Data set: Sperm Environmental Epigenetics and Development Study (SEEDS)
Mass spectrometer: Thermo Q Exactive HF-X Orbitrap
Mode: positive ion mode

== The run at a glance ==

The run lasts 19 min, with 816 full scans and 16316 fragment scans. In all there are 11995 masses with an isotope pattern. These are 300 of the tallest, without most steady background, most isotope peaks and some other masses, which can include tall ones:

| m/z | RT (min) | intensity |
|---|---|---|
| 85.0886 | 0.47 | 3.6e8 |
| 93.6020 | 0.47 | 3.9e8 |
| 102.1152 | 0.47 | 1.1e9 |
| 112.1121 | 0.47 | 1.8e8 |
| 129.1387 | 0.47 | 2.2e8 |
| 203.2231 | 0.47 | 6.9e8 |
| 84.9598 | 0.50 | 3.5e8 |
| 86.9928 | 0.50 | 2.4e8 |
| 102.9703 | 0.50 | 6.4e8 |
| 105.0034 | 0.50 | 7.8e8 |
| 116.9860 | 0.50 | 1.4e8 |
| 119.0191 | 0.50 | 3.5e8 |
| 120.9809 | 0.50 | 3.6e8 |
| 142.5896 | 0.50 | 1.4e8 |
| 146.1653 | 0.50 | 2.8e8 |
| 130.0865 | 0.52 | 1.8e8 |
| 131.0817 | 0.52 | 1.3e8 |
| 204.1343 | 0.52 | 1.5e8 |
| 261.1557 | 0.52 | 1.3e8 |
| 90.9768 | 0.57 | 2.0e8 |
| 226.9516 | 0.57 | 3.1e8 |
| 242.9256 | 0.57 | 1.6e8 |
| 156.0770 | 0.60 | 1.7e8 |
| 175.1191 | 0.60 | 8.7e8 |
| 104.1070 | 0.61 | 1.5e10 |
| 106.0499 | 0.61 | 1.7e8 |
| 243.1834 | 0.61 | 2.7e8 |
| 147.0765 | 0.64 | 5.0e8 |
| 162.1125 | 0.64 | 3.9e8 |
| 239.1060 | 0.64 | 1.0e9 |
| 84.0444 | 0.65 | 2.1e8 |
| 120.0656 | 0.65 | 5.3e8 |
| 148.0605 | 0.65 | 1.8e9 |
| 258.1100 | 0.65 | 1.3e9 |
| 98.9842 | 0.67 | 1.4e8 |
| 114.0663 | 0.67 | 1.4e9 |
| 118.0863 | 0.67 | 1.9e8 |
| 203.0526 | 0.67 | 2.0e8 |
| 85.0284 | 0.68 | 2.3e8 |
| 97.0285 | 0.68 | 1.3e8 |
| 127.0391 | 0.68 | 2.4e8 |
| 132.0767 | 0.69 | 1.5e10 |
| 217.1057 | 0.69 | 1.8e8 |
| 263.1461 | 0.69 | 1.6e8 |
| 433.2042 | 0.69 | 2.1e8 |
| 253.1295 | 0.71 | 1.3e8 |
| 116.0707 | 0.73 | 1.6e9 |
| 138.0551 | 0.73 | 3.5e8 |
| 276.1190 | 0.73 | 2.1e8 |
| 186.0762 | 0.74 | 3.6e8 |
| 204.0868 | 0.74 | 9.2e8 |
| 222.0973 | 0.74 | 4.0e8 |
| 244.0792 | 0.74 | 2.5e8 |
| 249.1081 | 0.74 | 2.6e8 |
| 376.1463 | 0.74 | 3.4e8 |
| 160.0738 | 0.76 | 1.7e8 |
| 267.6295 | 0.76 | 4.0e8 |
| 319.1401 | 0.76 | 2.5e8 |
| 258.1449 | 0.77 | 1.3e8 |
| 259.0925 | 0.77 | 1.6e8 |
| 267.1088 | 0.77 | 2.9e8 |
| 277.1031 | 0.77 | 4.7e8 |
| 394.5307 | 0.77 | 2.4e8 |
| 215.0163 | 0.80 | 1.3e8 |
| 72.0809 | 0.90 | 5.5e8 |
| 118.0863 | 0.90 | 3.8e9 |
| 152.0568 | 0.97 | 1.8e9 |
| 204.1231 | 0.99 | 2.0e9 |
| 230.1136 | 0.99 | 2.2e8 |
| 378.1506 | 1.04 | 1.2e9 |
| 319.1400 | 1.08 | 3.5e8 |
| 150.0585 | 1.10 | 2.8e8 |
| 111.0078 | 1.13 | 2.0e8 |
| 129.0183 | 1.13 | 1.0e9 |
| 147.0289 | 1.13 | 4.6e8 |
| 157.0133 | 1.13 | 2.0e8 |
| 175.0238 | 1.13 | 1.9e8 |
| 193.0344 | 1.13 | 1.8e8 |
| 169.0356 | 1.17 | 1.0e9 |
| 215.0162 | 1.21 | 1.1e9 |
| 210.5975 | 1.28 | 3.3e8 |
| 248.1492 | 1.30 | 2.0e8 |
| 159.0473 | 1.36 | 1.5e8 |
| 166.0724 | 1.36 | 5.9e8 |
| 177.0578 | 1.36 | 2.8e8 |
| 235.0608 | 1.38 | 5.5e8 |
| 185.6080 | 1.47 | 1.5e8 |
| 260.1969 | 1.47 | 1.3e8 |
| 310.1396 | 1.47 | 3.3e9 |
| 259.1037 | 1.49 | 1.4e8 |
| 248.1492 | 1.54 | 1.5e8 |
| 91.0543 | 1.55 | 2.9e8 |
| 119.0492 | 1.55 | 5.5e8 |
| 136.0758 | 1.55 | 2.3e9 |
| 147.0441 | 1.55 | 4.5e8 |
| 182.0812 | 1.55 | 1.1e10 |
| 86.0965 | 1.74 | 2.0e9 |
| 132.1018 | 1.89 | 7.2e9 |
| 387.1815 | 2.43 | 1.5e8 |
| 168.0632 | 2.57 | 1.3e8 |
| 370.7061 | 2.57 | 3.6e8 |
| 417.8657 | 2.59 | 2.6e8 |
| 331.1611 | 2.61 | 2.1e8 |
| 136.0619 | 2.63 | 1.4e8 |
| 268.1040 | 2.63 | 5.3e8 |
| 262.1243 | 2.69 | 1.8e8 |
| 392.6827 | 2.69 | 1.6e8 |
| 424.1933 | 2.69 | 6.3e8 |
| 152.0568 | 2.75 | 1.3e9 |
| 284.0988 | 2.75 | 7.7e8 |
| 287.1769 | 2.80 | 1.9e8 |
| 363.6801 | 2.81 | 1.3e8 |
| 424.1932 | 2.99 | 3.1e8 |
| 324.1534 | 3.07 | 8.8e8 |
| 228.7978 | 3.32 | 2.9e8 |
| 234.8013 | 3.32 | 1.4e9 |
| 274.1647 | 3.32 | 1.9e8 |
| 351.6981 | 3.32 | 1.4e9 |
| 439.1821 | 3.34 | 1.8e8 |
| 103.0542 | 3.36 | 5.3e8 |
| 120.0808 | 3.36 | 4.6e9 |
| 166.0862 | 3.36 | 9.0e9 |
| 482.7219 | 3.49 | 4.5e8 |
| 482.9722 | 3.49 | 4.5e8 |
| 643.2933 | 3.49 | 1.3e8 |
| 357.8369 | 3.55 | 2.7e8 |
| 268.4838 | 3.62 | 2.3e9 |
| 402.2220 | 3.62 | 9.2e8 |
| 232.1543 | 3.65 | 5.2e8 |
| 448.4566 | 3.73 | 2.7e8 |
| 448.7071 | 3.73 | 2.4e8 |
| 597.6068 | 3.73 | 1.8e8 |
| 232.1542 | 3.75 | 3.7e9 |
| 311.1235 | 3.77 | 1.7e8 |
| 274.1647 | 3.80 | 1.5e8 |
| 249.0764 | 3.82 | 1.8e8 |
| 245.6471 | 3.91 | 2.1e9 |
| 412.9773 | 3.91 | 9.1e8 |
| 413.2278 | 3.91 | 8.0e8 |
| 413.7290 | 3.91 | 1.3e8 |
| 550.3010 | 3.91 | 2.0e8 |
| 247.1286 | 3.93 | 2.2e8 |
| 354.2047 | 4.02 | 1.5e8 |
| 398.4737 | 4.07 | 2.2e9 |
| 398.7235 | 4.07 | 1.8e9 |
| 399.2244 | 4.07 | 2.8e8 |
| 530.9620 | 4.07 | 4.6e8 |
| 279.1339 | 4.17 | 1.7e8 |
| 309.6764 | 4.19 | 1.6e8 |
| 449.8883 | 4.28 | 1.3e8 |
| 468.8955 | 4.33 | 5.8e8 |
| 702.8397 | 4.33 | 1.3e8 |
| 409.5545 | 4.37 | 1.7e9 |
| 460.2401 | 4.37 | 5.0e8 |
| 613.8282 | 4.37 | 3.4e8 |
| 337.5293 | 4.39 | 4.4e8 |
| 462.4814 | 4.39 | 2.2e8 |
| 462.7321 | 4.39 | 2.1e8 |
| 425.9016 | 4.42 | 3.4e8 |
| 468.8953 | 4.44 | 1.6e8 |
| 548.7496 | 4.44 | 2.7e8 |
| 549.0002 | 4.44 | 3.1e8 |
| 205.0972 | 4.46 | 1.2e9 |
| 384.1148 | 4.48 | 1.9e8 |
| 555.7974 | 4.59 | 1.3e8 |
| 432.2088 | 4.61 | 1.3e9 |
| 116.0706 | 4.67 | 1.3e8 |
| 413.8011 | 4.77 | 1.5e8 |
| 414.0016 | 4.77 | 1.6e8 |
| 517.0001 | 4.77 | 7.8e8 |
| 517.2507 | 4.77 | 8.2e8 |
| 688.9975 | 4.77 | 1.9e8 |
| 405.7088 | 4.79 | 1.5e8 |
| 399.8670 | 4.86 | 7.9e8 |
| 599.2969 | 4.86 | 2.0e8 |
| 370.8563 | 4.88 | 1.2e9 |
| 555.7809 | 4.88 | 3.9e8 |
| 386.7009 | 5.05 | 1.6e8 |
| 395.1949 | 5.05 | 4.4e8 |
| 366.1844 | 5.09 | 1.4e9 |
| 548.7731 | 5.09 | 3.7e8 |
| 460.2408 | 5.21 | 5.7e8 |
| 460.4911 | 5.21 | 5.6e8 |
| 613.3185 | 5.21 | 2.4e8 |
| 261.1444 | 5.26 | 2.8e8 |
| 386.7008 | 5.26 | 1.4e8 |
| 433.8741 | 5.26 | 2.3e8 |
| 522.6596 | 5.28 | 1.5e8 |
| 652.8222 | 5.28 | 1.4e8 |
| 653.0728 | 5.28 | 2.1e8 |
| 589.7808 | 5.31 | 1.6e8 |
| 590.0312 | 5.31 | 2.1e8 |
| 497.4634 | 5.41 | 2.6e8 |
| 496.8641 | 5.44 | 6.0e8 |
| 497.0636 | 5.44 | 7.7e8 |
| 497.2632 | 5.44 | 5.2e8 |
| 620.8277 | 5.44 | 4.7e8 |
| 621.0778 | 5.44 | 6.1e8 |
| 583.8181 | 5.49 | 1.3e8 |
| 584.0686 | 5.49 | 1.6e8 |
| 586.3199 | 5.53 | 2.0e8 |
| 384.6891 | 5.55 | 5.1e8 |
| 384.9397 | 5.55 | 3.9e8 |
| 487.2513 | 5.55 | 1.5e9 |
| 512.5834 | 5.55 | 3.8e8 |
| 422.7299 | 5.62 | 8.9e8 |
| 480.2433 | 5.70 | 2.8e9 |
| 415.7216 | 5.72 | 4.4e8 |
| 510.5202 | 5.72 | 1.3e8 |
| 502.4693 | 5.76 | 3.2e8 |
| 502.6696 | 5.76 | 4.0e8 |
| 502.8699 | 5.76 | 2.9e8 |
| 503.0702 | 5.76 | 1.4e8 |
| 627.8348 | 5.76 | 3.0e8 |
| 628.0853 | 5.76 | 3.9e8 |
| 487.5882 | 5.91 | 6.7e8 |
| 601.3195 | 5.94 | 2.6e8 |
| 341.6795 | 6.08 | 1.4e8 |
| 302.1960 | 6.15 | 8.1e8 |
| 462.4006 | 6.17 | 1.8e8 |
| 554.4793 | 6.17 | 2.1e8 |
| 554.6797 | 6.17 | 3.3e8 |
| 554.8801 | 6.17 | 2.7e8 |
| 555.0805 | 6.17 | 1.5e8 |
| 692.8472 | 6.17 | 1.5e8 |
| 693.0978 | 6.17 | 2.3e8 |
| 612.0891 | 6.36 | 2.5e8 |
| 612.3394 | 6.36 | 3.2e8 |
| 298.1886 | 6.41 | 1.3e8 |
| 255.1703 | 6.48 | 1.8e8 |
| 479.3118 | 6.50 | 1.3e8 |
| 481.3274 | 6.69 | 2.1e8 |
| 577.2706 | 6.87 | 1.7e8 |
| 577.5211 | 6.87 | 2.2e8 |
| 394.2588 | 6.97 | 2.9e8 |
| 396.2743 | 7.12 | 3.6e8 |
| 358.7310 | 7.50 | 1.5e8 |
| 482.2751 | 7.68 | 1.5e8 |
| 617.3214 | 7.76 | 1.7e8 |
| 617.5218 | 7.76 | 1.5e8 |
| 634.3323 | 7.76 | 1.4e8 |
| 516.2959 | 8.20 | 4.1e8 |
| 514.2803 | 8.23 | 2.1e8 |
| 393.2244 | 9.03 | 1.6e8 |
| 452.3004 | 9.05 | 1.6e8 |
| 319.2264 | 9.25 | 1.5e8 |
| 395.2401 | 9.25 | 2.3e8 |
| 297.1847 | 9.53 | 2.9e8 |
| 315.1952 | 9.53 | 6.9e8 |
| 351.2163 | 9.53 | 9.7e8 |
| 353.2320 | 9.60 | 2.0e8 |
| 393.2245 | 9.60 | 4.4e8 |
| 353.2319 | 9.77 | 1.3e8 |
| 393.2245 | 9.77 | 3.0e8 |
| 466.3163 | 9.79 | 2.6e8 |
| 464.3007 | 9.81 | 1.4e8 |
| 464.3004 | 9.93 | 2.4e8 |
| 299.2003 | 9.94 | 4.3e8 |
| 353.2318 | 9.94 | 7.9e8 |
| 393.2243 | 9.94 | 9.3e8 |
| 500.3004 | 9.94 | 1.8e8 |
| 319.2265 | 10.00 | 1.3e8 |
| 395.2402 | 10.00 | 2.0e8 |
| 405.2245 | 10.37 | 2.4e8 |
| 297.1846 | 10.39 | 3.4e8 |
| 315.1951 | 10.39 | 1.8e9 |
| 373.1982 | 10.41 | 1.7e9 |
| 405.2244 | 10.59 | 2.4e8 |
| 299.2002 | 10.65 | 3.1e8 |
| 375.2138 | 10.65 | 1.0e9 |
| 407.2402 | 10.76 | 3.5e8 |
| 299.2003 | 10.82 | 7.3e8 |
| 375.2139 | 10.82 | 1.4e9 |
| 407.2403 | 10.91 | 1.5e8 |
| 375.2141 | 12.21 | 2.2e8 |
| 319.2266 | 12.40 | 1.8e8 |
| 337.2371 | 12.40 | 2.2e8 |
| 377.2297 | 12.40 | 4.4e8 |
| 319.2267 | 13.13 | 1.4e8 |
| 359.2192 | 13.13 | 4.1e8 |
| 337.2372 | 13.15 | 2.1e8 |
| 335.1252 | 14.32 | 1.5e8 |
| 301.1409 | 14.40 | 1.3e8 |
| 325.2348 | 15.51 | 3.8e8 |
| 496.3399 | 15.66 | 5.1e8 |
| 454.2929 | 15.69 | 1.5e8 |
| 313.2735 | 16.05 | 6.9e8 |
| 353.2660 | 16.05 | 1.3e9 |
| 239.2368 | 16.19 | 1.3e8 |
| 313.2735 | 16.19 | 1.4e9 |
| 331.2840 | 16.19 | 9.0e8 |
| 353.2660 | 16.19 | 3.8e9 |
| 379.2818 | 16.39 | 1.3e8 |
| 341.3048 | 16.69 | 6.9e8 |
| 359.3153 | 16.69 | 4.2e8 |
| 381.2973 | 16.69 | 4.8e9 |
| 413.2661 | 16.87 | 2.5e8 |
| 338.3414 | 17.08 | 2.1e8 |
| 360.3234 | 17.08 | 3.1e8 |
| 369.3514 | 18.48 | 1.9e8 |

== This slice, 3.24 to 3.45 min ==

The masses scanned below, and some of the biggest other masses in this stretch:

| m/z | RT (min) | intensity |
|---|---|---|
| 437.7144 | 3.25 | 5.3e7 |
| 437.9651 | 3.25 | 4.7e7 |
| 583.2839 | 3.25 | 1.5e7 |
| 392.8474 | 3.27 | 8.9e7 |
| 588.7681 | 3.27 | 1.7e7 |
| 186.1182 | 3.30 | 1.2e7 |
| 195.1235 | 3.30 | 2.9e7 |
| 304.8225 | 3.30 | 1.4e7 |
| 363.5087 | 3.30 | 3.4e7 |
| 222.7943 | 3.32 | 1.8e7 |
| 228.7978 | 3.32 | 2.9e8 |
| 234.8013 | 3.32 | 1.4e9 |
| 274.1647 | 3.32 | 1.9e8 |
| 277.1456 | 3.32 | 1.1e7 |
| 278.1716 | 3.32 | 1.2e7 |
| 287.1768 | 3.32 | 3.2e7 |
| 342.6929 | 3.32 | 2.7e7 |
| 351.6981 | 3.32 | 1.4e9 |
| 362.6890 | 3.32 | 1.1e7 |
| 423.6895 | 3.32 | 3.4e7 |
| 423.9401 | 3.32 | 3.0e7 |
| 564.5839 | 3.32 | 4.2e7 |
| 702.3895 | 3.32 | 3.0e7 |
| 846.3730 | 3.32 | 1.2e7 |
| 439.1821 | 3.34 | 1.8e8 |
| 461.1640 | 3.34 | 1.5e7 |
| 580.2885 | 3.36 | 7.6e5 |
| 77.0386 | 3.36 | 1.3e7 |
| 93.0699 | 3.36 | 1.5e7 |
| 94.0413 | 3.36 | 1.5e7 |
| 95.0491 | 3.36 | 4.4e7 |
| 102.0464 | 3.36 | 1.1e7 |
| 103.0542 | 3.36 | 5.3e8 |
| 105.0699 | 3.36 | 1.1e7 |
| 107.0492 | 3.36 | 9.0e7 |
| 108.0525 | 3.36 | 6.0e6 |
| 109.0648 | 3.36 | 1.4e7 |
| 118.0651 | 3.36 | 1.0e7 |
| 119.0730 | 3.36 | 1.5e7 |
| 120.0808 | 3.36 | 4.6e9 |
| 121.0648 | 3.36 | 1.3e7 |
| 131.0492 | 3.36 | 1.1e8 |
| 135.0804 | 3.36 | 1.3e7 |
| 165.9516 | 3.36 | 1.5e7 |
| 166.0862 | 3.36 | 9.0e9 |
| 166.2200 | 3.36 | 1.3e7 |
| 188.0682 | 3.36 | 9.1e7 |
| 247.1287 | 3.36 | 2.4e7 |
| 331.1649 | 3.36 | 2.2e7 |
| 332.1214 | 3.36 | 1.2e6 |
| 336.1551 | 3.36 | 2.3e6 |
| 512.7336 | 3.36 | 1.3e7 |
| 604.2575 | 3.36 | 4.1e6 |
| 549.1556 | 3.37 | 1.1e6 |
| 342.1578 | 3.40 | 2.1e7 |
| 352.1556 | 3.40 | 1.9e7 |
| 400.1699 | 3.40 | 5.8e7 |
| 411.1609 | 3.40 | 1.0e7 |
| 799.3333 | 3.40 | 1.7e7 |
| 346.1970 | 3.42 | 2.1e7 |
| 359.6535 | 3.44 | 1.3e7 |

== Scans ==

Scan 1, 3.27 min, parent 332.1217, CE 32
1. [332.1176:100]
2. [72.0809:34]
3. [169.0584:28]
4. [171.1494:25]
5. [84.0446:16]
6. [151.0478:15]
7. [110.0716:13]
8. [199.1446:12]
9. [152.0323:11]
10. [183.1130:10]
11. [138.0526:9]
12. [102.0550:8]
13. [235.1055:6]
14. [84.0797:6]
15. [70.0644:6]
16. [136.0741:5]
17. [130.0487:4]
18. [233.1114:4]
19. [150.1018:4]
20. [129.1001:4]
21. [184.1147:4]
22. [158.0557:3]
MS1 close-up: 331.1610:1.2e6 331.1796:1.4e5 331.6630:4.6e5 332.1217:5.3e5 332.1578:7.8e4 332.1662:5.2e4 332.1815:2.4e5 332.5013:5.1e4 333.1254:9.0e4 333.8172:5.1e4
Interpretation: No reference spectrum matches. Candidate ion formulas, none certain: C14H19N3NaO5+ 0.22. Small ions: 110.0716 C5H8N3+, 102.0550 C4H8NO2+, 84.0446 C4H6NO+, 72.0809 C4H10N+. Commonly read as 110.0716 (histidine immonium), 84.0446 (glutamate or glutamine fragment), though other structures fit. The spectrum may be mixed.

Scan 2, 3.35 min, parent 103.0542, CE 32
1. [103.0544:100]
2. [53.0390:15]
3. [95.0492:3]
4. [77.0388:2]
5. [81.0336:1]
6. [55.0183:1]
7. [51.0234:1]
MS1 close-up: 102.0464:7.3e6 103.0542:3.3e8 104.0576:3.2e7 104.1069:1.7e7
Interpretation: Composition C8H7+; not identified further. Estimated probability 1.00.
Assigned peaks: m/z 53.0390 C4H5+ (C4H2 lost) | m/z 77.0388 C6H5+ (C2H2 lost) | m/z 103.0544 precursor

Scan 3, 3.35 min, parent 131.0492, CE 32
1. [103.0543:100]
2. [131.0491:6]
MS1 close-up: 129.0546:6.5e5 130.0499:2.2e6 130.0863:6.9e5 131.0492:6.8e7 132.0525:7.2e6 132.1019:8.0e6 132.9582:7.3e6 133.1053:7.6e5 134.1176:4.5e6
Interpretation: Composition C9H7O+; not identified further. Estimated probability 0.99.
Assigned peaks: m/z 103.0543 C8H7+ (CO lost) | m/z 131.0491 precursor

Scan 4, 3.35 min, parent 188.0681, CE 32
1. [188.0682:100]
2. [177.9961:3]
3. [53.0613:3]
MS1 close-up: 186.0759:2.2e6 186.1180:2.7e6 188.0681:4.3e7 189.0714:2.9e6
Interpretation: Composition C9H11NNaO2+; not identified further. This ion alone may not settle the call.

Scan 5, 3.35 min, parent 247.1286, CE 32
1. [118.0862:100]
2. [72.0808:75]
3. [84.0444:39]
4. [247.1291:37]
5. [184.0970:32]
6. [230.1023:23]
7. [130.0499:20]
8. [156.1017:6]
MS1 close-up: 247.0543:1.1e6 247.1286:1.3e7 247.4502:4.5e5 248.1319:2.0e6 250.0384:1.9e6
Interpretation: Composition C10H19N2O5+; not identified further. Estimated probability 1.00. Class: Carboxylic acids and derivatives.
Assigned peaks: m/z 72.0808 C4H10N+ (C6H9NO5 lost) | m/z 84.0444 C4H6NO+ (C6H13NO4 lost) | m/z 118.0862 C5H12NO2+ (C5H7NO3 lost) | m/z 130.0499 C5H8NO3+ (C5H11NO2 lost) | m/z 156.1017 C8H14NO2+ (C2H5NO3 lost) | m/z 184.0970 C9H14NO3+ (CH5NO2 lost) | m/z 230.1023 C10H16NO5+ (NH3 lost) | m/z 247.1291 precursor

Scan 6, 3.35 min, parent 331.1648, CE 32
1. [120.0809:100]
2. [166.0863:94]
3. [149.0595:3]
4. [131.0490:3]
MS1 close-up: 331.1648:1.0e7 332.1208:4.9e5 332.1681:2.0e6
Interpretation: Appears at about the same time as scan 4, and the two masses fit one molecule, C9H11NO2, as [M+Na]+ there and [2M+H]+ here. So this ion is probably C18H23N2O4+.
Assigned peaks: m/z 120.0809 C8H10N+ | m/z 166.0863 C9H12NO2+ (C9H11NO2 lost)

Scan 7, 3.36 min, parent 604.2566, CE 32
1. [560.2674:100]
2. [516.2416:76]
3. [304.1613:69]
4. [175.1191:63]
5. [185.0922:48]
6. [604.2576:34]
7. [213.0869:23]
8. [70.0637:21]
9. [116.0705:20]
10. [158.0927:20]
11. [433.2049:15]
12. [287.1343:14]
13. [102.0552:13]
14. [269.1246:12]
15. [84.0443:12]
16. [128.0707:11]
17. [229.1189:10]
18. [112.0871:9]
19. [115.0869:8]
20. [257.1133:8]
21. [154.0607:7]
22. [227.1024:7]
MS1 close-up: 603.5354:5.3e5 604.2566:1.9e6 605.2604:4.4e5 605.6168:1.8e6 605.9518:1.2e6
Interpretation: Likely formula C23H37N7O12 ([M+H]+, ion C23H38N7O12+). Estimated probability 0.88. Class: Polypeptides. A better scan would help confirm this.
Assigned peaks: m/z 84.0443 C4H6NO+ | m/z 102.0552 C4H8NO2+ | m/z 112.0871 C5H10N3+ | m/z 115.0869 C5H11N2O+ | m/z 116.0705 C5H10NO2+ | m/z 128.0707 C6H10NO2+ | m/z 154.0607 C6H8N3O2+ | m/z 158.0927 C6H12N3O2+ | m/z 175.1191 C6H15N4O2+ | m/z 185.0922 C8H13N2O3+ | m/z 213.0869 C9H13N2O4+ | m/z 227.1024 C10H15N2O4+ | m/z 257.1133 C11H17N2O5+ | m/z 269.1246 C11H17N4O4+ | m/z 304.1613 C11H22N5O5+ | m/z 433.2049 C16H29N6O8+ (C7H9NO4 lost) | m/z 516.2416 C20H34N7O9+ (C3H4O3 lost) | m/z 560.2674 C22H38N7O10+ (CO2 lost) | m/z 604.2576 precursor

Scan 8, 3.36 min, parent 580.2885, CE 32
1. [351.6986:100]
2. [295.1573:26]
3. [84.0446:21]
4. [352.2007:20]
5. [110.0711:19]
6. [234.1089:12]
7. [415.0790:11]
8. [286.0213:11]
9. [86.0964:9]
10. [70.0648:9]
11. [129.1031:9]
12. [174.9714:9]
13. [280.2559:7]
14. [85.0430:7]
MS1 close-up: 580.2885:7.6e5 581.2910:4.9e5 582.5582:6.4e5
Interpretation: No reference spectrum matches. Formula: undetermined. Small ions: 110.0711 C5H8N3+, 86.0964 C5H12N+, 84.0446 C4H6NO+, 70.0648 C4H8N+. Commonly read as 110.0711 (histidine immonium), 84.0446 (glutamate or glutamine fragment), though other structures fit.

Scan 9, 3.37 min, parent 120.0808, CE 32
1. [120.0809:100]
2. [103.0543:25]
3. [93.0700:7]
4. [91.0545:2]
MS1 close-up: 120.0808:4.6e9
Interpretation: Composition C8H10N+; not identified further. Possibly formed in the source. Estimated probability 1.00.
Assigned peaks: m/z 91.0545 C7H7+ (CH3N lost) | m/z 93.0700 C7H9+ (HCN lost) | m/z 103.0543 C8H7+ (NH3 lost) | m/z 120.0809 precursor

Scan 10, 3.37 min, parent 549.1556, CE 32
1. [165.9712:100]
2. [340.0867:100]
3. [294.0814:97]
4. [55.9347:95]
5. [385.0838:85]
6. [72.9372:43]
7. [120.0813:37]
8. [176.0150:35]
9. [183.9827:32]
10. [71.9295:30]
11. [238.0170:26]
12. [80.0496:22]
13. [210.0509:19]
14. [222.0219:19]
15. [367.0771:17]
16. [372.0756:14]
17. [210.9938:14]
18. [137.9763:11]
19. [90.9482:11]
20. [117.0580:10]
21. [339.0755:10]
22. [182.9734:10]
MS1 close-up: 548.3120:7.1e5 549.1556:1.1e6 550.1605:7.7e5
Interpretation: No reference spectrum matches. Formula: undetermined. Small ions: 120.0813 C8H10N+, 80.0496 C5H6N+. Commonly read as 120.0813 (phenylalanine immonium), though other structures fit.

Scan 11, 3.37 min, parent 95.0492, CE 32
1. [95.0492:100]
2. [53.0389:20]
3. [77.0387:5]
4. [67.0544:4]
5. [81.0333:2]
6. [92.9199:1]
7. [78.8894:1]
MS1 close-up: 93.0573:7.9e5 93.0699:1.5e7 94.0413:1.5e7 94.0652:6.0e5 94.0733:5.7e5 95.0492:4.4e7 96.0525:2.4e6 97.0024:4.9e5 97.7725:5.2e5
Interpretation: Composition C6H7O+; not identified further. Estimated probability 1.00.
Assigned peaks: m/z 53.0389 C4H5+ (C2H2O lost) | m/z 67.0544 C5H7+ (CO lost) | m/z 77.0387 C6H5+ (H2O lost) | m/z 81.0333 C5H5O+ (CH2 lost) | m/z 95.0492 precursor

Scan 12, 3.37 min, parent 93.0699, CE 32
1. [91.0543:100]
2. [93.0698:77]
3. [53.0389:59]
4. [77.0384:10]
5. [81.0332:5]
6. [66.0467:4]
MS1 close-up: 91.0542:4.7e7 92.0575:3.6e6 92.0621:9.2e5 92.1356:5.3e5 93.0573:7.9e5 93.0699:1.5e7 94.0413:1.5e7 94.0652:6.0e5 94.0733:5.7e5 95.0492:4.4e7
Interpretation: Appears at about the same time as scan 9, whose fragments include this mass, so it may be a piece formed before the scan. Without that clue: Composition C7H9+; not identified further.

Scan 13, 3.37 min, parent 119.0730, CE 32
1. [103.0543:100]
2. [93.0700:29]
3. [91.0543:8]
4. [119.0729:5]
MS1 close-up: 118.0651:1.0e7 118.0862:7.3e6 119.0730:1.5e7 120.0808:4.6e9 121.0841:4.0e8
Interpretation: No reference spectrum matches. Formula: undetermined. Small ions: 103.0543 C8H7+, 91.0543 C7H7+.

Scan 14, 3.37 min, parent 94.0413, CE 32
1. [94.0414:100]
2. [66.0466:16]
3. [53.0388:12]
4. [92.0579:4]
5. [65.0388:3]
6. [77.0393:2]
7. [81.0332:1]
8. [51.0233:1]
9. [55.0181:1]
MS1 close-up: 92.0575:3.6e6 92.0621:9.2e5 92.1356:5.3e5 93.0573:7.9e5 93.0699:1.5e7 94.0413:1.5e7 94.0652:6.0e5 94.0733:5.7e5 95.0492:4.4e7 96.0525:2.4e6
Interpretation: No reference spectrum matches. Formula: undetermined. Neutral losses: CO to 66.0466. Small ions: 81.0332 C5H5O+, 65.0388 C5H5+, 55.0181 C3H3O+, 53.0388 C4H5+, 51.0233 C4H3+.

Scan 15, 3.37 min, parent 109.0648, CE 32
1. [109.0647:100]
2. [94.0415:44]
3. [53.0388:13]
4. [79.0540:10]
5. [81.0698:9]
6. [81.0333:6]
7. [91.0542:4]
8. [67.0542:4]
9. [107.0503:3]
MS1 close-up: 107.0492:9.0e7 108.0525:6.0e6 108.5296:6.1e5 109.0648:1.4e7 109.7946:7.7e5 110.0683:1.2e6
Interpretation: Likely formula C7H8O ([M+H]+, ion C7H9O+). Estimated probability 0.93.
Candidates for C7H8O [M+H]+, with the chance of each: O-Cresol, Cc1ccccc1O: 40% | p-cresol, Cc1ccc(O)cc1: 6% | Cc1cccc(O)c1: 4% | none of these: 50%
Assigned peaks: m/z 53.0388 C4H5+ (C3H4O lost) | m/z 67.0542 C5H7+ (C2H2O lost) | m/z 79.0540 C6H7+ (CH2O lost) | m/z 81.0333 C5H5O+ (C2H4 lost) | m/z 81.0698 C6H9+ (CO lost) | m/z 91.0542 C7H7+ (H2O lost) | m/z 94.0415 C6H6O+• | m/z 109.0647 precursor

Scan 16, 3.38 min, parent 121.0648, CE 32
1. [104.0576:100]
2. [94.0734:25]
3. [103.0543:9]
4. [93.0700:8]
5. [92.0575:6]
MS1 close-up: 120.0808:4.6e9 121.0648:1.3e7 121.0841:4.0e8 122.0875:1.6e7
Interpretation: Composition C8H9O+; not identified further. The spectrum may be mixed.

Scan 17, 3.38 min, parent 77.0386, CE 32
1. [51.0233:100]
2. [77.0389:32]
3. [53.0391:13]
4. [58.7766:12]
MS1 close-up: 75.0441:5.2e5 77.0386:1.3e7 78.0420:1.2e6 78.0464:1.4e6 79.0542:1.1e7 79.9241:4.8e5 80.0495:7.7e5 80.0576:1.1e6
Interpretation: Appears at about the same time as scan 2, whose fragments include this mass, so it may be a piece formed before the scan. Without that clue: Composition C6H5+; not identified further. Estimated probability 0.91.
Assigned peaks: m/z 51.0233 C4H3+ (C2H2 lost) | m/z 77.0389 precursor

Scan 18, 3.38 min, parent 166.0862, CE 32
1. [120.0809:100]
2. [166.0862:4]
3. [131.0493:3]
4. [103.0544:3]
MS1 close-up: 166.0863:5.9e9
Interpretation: Elutes with scan 4, and the two masses fit one molecule, C9H11NO2, as [M+Na]+ there and [M+H]+ here. Neutral formula C9H11NO2 ([M+H]+); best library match Phenylalanine, SMILES NC(Cc1ccccc1)C(=O)O. (Organic acids and derivatives / Carboxylic acids and derivatives).
Assigned peaks: m/z 103.0544 C8H7+ (CH5NO2 lost) | m/z 120.0809 C8H10N+ (CH2O2 lost) | m/z 131.0493 C9H7O+ (H2O + NH3 lost) | m/z 166.0862 precursor

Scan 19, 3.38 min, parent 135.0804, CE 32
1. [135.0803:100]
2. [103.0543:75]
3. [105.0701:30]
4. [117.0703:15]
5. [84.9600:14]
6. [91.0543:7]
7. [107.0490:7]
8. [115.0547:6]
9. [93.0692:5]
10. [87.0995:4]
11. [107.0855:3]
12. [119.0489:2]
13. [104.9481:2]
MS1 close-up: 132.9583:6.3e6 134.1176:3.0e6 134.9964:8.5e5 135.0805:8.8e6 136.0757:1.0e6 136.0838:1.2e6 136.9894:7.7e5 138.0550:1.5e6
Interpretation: Composition C9H11O+; not identified further. Estimated probability 1.00.
Assigned peaks: m/z 91.0543 C7H7+ (C2H4O lost) | m/z 93.0692 C7H9+ (C2H2O lost) | m/z 103.0543 C8H7+ (CH4O lost) | m/z 105.0701 C8H9+ (CH2O lost) | m/z 107.0490 C7H7O+ (C2H4 lost) | m/z 107.0855 C8H11+ (CO lost) | m/z 117.0703 C9H9+ (H2O lost) | m/z 135.0803 precursor

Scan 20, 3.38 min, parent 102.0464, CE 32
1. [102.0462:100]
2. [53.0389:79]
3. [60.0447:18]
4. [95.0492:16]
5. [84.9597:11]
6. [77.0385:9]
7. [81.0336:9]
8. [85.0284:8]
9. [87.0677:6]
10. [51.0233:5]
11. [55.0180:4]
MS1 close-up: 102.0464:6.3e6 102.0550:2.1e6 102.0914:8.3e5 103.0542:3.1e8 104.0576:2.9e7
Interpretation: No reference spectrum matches. Formula: undetermined.

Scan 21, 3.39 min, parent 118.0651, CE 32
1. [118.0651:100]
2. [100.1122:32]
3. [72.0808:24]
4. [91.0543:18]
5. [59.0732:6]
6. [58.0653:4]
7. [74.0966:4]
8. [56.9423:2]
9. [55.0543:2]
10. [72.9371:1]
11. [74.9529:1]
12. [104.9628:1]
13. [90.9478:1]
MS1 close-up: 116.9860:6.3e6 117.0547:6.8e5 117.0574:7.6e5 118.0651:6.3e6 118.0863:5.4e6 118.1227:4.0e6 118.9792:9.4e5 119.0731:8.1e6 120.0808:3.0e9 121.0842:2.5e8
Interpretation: Composition C8H8N+; not identified further. The spectrum may be mixed.

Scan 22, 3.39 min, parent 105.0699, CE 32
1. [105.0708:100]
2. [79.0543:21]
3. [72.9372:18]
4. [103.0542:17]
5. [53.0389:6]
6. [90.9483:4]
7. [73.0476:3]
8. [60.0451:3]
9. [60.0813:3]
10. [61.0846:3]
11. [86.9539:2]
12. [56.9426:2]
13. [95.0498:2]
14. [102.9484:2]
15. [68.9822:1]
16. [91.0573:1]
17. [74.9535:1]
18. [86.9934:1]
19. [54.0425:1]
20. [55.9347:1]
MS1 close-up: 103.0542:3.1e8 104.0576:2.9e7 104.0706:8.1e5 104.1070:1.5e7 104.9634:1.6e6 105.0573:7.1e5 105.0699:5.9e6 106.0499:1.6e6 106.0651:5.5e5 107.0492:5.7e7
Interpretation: Composition C8H9+; not identified further.

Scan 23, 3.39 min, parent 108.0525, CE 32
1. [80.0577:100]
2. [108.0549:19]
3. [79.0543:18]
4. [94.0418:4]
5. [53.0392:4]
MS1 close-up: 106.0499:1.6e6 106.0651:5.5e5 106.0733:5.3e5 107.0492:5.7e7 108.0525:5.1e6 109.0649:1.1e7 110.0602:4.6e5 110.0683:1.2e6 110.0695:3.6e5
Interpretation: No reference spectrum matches. Formula: undetermined. Neutral losses: CO to 80.0577.

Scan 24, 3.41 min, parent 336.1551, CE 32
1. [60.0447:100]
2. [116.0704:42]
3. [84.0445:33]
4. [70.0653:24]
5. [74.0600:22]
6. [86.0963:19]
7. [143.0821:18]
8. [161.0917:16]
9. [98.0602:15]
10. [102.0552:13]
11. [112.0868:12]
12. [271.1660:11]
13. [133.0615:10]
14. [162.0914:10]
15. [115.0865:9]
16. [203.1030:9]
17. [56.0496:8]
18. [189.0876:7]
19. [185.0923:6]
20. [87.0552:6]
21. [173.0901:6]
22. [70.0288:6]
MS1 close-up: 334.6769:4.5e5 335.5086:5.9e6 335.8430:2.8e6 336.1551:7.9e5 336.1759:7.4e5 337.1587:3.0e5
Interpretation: Composition C16H22N3O5+; not identified further. A better scan would help confirm this. Estimated probability 0.95. The spectrum may be mixed.
Assigned peaks: m/z 56.0496 C3H6N+ | m/z 60.0447 C2H6NO+ | m/z 70.0288 C3H4NO+ | m/z 70.0653 C4H8N+ | m/z 74.0600 C3H8NO+ | m/z 84.0445 C4H6NO+ | m/z 86.0963 C5H12N+ | m/z 87.0552 C3H7N2O+ | m/z 98.0602 C5H8NO+ | m/z 102.0552 C4H8NO2+ | m/z 112.0868 C5H10N3+ | m/z 115.0865 C5H11N2O+ | m/z 116.0704 C5H10NO2+ | m/z 133.0615 C4H9N2O3+ | m/z 143.0821 C6H11N2O2+ (C10H11NO3 lost) | m/z 161.0917 C6H13N2O3+ (C10H9NO2 lost) | m/z 162.0914 C10H12NO+ (C6H10N2O4 lost) | m/z 185.0923 C8H13N2O3+ (C8H9NO2 lost) | m/z 189.0876 C7H13N2O4+ (C9H9NO lost) | m/z 203.1030 C8H15N2O4+ (C8H7NO lost)

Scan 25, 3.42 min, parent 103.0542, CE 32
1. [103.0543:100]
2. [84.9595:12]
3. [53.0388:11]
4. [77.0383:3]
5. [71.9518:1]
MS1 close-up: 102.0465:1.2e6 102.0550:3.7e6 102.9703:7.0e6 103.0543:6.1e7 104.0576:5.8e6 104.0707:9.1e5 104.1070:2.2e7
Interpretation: Comes out with scan 9, whose fragments include this mass, so it may be a piece formed before the scan. Going by this scan only: Composition C8H7+; not identified further. Possibly formed in the source. Estimated probability 0.90.
Assigned peaks: m/z 53.0388 C4H5+ (C4H2 lost) | m/z 77.0383 C6H5+ (C2H2 lost) | m/z 103.0543 precursor

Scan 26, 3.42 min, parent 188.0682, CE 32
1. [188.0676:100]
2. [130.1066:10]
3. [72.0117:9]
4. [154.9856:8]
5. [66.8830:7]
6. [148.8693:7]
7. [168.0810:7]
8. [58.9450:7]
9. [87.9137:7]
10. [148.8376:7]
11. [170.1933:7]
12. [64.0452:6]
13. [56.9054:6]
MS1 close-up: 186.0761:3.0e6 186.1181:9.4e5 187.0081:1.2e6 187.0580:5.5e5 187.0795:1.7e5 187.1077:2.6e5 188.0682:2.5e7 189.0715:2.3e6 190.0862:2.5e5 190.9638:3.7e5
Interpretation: Comes out with scan 18, and together they fit one molecule, C9H11NO2, as [M+H]+ there and [M+Na]+ here. That would make the ion C9H11NNaO2+.

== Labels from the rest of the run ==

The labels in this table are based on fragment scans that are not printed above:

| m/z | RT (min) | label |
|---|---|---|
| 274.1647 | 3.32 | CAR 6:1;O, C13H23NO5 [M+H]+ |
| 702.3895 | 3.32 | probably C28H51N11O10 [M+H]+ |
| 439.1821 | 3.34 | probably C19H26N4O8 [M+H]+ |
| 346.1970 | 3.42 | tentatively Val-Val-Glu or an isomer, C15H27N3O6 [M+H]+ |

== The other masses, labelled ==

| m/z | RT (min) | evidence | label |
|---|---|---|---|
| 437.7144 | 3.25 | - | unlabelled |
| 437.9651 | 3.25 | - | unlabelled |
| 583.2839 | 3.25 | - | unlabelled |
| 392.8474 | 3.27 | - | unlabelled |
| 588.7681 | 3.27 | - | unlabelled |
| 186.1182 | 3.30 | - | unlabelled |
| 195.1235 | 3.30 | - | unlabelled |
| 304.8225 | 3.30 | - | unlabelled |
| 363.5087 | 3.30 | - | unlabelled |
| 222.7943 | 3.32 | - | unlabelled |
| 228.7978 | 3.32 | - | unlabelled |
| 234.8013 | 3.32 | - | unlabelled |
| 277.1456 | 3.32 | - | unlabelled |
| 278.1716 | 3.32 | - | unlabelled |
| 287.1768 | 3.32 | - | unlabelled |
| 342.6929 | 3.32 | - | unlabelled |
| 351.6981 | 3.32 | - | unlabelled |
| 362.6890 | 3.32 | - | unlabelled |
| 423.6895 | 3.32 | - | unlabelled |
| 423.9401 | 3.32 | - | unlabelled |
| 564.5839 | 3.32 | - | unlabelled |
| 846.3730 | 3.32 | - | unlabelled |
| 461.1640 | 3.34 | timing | probably [M+Na]+ of the molecule that gives 439.1821 (C19H26N4O8) |
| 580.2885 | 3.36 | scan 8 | unlabelled |
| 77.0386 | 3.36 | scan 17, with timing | C6H5+, probably an in-source fragment of the molecule that gives 95.0491 (C6H7O+) |
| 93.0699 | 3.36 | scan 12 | probably C7H9+ |
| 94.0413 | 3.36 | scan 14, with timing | probably an in-source fragment of the molecule that gives 109.0648 (C7H8O) |
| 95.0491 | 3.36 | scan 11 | C6H7O+ |
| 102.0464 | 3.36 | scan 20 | unlabelled |
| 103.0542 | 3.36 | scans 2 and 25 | C8H7+ |
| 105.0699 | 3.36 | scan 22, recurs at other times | probably C8H9+ (perhaps background, or a peak's tail) |
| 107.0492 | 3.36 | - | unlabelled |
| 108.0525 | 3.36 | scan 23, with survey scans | probably an isotope peak of 107.0492 |
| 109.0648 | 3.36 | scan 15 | probably C7H8O [M+H]+ |
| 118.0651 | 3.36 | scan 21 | probably C8H8N+ (the spectrum may be mixed) |
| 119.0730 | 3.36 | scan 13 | unlabelled |
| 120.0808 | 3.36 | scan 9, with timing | C8H10N+, probably an in-source fragment of the molecule that gives 166.0862 (putatively Phenylalanine) |
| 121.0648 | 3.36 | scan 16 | probably C8H9O+ (the spectrum may be mixed) |
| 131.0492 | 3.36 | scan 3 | C9H7O+ |
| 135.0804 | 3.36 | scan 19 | C9H11O+ |
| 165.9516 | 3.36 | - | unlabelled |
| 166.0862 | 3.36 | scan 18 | putatively Phenylalanine, C9H11NO2 [M+H]+ |
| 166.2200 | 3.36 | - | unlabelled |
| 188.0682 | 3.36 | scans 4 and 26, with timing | probably [M+Na]+ of the molecule that gives 166.0862 (putatively Phenylalanine) |
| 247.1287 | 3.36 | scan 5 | C10H19N2O5+ |
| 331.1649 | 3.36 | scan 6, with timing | probably [2M+H]+ of the molecule that gives 166.0862 (putatively Phenylalanine) |
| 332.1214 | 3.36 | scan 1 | unlabelled |
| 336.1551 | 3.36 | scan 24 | probably C16H22N3O5+ (the spectrum may be mixed) |
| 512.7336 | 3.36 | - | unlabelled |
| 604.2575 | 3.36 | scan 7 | probably C23H37N7O12 [M+H]+ |
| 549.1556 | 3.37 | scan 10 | unlabelled |
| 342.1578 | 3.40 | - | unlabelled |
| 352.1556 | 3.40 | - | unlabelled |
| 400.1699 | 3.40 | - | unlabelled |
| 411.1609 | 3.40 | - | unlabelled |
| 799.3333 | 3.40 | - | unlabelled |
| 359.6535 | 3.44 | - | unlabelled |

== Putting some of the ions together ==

- At 3.34 min, 2 masses probably come from one molecule, C19H26N4O8: 439.1821 [M+H]+ and 461.1640 [M+Na]+.
- At 3.36 min, 4 masses probably come from one molecule, putatively Phenylalanine (C9H11NO2): 166.0862 [M+H]+, 188.0682 [M+Na]+, 331.1649 [2M+H]+ and 120.0808 fragment.
- At 3.36 min, 2 masses probably come from one molecule, C7H8O: 109.0648 [M+H]+ and 94.0413 fragment.